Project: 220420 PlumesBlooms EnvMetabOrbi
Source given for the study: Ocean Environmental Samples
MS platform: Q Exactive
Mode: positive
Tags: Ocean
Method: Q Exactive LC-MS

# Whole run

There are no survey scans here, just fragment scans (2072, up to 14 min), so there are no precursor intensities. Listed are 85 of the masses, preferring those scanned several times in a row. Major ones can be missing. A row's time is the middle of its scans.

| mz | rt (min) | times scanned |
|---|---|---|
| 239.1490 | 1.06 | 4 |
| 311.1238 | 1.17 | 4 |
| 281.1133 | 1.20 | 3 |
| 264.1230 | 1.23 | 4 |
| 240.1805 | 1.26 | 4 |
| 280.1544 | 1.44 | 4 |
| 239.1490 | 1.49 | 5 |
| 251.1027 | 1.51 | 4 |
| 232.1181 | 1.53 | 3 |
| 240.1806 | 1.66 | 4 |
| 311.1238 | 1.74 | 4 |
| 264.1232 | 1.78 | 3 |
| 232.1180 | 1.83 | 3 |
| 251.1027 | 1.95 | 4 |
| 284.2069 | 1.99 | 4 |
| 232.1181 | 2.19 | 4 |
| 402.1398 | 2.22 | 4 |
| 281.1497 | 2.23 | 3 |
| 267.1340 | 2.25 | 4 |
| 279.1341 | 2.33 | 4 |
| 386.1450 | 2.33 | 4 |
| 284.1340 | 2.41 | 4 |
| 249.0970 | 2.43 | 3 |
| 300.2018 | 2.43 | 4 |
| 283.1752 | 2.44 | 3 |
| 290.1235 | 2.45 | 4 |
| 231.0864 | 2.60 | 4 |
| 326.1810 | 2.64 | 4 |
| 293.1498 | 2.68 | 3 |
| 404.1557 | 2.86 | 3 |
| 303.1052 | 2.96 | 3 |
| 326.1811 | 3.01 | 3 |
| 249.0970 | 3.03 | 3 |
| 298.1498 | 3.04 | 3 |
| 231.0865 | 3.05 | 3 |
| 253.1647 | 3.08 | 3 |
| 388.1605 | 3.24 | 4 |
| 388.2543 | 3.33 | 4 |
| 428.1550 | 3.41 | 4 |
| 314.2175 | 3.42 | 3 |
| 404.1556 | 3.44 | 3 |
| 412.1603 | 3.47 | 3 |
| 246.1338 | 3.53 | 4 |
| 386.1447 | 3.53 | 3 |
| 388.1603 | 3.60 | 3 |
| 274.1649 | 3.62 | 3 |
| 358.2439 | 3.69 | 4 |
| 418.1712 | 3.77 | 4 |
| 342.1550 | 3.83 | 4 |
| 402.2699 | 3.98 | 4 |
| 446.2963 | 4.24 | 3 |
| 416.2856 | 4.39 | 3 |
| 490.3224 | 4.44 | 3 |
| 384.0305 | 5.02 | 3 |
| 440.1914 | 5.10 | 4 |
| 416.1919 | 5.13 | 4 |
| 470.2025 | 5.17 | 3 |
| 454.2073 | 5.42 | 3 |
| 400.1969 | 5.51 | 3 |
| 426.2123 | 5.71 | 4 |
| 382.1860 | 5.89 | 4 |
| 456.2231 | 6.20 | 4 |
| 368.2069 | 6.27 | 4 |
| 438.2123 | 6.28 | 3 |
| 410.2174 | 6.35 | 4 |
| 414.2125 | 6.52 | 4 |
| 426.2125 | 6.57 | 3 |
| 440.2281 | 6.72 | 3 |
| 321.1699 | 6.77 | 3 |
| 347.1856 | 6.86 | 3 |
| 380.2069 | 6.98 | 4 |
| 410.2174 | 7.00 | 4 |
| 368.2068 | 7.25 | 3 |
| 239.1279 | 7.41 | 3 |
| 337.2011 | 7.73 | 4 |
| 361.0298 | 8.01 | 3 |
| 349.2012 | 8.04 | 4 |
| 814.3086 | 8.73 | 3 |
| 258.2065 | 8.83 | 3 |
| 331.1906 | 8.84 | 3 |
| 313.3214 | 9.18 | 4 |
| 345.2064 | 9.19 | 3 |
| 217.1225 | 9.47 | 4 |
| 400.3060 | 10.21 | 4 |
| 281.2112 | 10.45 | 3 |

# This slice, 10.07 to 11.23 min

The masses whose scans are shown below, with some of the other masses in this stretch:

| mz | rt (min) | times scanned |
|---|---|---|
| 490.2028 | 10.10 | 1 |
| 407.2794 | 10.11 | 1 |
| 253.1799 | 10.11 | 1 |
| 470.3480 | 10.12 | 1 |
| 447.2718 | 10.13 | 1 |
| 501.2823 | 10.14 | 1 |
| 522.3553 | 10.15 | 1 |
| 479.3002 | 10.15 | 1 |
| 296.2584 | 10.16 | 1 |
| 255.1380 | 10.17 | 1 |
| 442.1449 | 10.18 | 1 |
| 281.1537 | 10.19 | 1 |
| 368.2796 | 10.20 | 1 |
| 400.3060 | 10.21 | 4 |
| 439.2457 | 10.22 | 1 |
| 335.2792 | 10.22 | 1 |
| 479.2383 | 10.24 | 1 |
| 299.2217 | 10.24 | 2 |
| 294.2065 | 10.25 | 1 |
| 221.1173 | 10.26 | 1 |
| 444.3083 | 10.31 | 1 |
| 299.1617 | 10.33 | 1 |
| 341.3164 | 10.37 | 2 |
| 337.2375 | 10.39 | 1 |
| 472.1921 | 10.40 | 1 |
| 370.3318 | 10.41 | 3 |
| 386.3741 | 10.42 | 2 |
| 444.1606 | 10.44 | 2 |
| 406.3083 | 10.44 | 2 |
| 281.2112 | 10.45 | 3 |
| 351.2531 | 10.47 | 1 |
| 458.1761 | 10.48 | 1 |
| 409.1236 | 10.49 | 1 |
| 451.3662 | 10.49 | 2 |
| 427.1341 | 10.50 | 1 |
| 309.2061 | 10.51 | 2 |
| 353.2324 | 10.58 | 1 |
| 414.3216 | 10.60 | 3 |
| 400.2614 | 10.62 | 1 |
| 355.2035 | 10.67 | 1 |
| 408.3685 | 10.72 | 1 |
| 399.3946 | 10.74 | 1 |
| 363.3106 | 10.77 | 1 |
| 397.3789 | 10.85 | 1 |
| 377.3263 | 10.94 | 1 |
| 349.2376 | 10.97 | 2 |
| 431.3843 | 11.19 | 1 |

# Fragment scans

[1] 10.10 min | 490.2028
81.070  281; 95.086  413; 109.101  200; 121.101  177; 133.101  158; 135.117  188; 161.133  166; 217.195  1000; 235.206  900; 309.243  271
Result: Small ions: 161.133 C12H17+, 135.117 C10H15+, 133.101 C10H13+, 121.101 C9H13+, 109.101 C8H13+, 95.086 C7H11+, 81.070 C6H9+. Formula candidates: C20H32N3O11+ 0.38. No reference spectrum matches.

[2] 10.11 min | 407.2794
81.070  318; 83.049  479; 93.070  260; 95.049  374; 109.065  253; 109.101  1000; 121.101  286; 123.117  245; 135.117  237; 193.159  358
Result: Composition C24H39O5+; not identified further. Confidence 1.00.
Annotated peaks:
- m/z 81.070 C6H9+
- m/z 83.049 C5H7O+
- m/z 93.070 C7H9+
- m/z 95.049 C6H7O+
- m/z 109.065 C7H9O+
- m/z 109.101 C8H13+
- m/z 121.101 C9H13+
- m/z 123.117 C9H15+
- m/z 135.117 C10H15+
- m/z 193.159 C13H21O+

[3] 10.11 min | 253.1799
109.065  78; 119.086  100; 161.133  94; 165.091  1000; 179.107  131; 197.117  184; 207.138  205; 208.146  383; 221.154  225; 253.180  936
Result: Likely formula C15H24O3 ([M+H]+, ion C15H25O3+). Confidence 0.92.
Annotated peaks:
- m/z 109.065 C7H9O+
- m/z 119.086 C9H11+
- m/z 161.133 C12H17+ (loss of C3H8O3)
- m/z 165.091 C10H13O2+ (loss of C5H12O)
- m/z 179.107 C11H15O2+ (loss of C4H10O)
- m/z 197.117 C11H17O3+ (loss of C4H8)
- m/z 207.138 C13H19O2+ (loss of C2H6O)
- m/z 208.146 C13H20O2+•
- m/z 221.154 C14H21O2+ (loss of CH4O)
- m/z 253.180 precursor

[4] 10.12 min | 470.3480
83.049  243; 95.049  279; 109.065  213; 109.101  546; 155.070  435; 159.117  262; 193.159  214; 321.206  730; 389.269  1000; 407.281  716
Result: Ion formula probably C26H48NO6+. Confidence 0.75.
Annotated peaks:
- m/z 83.049 C5H7O+
- m/z 95.049 C6H7O+
- m/z 109.065 C7H9O+
- m/z 109.101 C8H13+
- m/z 155.070 C8H11O3+
- m/z 159.117 C12H15+
- m/z 193.159 C13H21O+
- m/z 389.269 C24H37O4+
- m/z 407.281 C24H39O5+

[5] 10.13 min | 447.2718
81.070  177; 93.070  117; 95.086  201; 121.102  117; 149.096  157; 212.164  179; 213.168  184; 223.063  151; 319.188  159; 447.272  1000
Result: Composition C24H40NaO6+; not identified further. Another ion of the same compound would help confirm this. Confidence 0.97.
Annotated peaks:
- m/z 81.070 C6H9+
- m/z 93.070 C7H9+
- m/z 95.086 C7H11+
- m/z 121.102 C9H13+
- m/z 149.096 C10H13O+
- m/z 319.188 C17H28NaO4+
- m/z 447.272 precursor

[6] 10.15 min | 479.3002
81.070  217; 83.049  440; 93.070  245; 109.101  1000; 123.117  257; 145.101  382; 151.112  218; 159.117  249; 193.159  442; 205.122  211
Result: Composition C27H43O7+; not identified further. Confidence 1.00.
Annotated peaks:
- m/z 81.070 C6H9+
- m/z 83.049 C5H7O+
- m/z 93.070 C7H9+
- m/z 109.101 C8H13+
- m/z 123.117 C9H15+
- m/z 145.101 C11H13+
- m/z 151.112 C10H15O+
- m/z 159.117 C12H15+
- m/z 193.159 C13H21O+
- m/z 205.122 C13H17O2+

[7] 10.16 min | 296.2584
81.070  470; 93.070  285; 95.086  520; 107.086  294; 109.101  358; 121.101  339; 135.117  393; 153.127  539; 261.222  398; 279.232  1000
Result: Composition C18H34NO2+; not identified further. Confidence 1.00.
Annotated peaks:
- m/z 81.070 C6H9+
- m/z 93.070 C7H9+
- m/z 95.086 C7H11+
- m/z 107.086 C8H11+
- m/z 109.101 C8H13+
- m/z 121.101 C9H13+
- m/z 135.117 C10H15+
- m/z 153.127 C10H17O+
- m/z 261.222 C18H29O+ (loss of H2O + NH3)
- m/z 279.232 C18H31O2+ (loss of NH3)

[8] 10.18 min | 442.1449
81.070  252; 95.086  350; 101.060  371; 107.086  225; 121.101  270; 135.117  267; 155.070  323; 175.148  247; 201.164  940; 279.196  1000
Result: Small ions: 155.070 C8H11O3+, 135.117 C10H15+, 121.101 C9H13+, 107.086 C8H11+, 101.060 C5H9O2+, 95.086 C7H11+, 81.070 C6H9+. Formula candidates: C14H30NNaO11P+ 0.08. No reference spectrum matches.

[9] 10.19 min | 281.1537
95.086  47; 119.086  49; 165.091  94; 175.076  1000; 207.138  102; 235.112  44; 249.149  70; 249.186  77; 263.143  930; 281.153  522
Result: Likely formula C19H20O2 ([M+H]+, ion C19H21O2+). Confidence 0.80.
Annotated peaks:
- m/z 95.086 C7H11+
- m/z 119.086 C9H11+
- m/z 165.091 C10H13O2+
- m/z 175.076 C11H11O2+
- m/z 235.112 C17H15O+ (loss of C2H6O)
- m/z 263.143 C19H19O+ (loss of H2O)
- m/z 281.153 precursor

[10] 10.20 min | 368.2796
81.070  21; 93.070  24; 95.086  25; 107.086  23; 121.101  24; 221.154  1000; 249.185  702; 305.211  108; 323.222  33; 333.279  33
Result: Composition C21H38NO4+; not identified further. Confidence 1.00.
Annotated peaks:
- m/z 221.154 C14H21O2+
- m/z 249.185 C16H25O2+
- m/z 305.211 C19H29O3+

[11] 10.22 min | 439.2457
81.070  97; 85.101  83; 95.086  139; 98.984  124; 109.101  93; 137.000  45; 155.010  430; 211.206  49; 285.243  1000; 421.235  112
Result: Composition C20H40O8P+; not identified further. Confidence 0.97.
Annotated peaks:
- m/z 81.070 C6H9+
- m/z 85.101 C6H13+
- m/z 95.086 C7H11+
- m/z 98.984 H4O4P+
- m/z 109.101 C8H13+
- m/z 137.000 C3H6O4P+
- m/z 155.010 C3H8O5P+
- m/z 211.206 C14H27O+
- m/z 285.243 C17H33O3+
- m/z 421.235 C20H38O7P+ (loss of H2O)

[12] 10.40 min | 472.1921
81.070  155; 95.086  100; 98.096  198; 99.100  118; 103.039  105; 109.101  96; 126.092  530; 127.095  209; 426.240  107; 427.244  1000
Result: Small ions: 126.092 C7H12NO+, 109.101 C8H13+, 103.039 C4H7O3+, 98.096 C6H12N+, 95.086 C7H11+, 81.070 C6H9+. No formula scored well. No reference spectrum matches.

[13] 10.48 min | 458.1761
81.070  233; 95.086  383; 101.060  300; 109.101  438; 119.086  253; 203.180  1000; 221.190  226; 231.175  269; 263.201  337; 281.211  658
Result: Small ions: 119.086 C9H11+, 109.101 C8H13+, 101.060 C5H9O2+, 95.086 C7H11+, 81.070 C6H9+. Formula candidates: C21H33NO6PS+ 0.10. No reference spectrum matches.

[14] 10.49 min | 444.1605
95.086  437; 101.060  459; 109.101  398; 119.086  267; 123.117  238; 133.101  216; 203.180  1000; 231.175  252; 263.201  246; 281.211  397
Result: Small ions: 133.101 C10H13+, 123.117 C9H15+, 119.086 C9H11+, 109.101 C8H13+, 101.060 C5H9O2+, 95.086 C7H11+. Formula candidates: C20H31NO6PS+ 0.08. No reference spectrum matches.

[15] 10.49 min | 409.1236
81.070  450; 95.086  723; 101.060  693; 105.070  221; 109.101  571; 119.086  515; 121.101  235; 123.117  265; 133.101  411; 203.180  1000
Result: Small ions: 133.101 C10H13+, 123.117 C9H15+, 121.101 C9H13+, 119.086 C9H11+, 109.101 C8H13+, 105.070 C8H9+, 101.060 C5H9O2+, 95.086 C7H11+, 81.070 C6H9+. Formula candidates: C21H26ClO4S+ 0.20. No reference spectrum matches.

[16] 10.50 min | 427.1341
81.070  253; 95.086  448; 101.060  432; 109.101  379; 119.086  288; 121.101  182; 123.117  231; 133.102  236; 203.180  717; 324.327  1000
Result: Small ions: 133.102 C10H13+, 123.117 C9H15+, 121.101 C9H13+, 119.086 C9H11+, 109.101 C8H13+, 101.060 C5H9O2+, 95.086 C7H11+, 81.070 C6H9+. No formula scored well. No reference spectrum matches.

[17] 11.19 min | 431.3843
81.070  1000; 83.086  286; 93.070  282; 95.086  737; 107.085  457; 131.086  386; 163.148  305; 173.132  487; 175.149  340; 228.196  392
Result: Formula candidates: C24H51N2O4+ 0.73. Under C24H51N2O4+: fragment formulas: 228.196 C13H26NO2+, 175.149 C13H19+, 173.132 C13H17+, 163.148 C12H19+, 131.086 C10H11+, 107.085 C8H11+, 95.086 C7H11+, 93.070 C7H9+, 83.086 C6H11+, 81.070 C6H9+. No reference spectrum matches.

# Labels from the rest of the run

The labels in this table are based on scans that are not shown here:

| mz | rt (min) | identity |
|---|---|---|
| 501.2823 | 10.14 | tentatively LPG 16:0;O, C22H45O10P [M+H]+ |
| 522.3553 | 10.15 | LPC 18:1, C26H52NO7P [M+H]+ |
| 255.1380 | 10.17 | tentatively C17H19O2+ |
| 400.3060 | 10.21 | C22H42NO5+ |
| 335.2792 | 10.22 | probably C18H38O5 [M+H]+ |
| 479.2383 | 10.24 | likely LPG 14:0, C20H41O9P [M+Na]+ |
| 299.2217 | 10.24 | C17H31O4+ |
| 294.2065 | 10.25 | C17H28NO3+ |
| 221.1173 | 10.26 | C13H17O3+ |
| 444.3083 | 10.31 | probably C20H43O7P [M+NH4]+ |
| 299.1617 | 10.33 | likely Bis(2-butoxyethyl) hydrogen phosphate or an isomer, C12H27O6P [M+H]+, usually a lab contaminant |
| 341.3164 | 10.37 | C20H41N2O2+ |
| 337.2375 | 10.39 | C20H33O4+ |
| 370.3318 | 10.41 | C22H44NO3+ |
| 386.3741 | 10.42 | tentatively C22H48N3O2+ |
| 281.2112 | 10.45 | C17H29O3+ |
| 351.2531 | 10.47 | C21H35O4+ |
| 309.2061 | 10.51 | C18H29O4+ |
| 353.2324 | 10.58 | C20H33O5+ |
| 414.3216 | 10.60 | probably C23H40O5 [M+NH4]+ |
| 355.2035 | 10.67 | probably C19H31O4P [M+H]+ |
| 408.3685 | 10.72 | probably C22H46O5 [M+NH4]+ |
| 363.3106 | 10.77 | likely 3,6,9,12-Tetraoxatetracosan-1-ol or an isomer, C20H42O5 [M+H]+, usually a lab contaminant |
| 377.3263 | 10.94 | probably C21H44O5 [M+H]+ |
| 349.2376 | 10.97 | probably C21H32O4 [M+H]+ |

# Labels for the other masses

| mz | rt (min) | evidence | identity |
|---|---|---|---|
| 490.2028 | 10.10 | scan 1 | not assigned |
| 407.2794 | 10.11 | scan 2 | C24H39O5+ |
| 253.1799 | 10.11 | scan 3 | probably C15H24O3 [M+H]+ |
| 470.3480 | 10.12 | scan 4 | tentatively C26H48NO6+ |
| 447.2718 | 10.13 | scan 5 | probably C24H40NaO6+ |
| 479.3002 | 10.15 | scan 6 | C27H43O7+ |
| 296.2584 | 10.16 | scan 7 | C18H34NO2+ |
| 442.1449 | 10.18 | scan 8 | not assigned |
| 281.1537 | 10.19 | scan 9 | probably C19H20O2 [M+H]+ |
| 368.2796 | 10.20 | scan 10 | C21H38NO4+ |
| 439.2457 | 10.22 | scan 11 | C20H40O8P+ |
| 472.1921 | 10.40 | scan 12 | not assigned |
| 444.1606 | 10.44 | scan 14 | not assigned |
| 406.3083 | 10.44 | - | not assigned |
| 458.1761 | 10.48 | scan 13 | not assigned |
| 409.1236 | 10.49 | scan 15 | not assigned |
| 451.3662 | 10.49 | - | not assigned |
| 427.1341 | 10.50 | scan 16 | not assigned |
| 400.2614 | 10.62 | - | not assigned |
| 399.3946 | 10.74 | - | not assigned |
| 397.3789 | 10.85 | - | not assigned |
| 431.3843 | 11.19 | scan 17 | not assigned |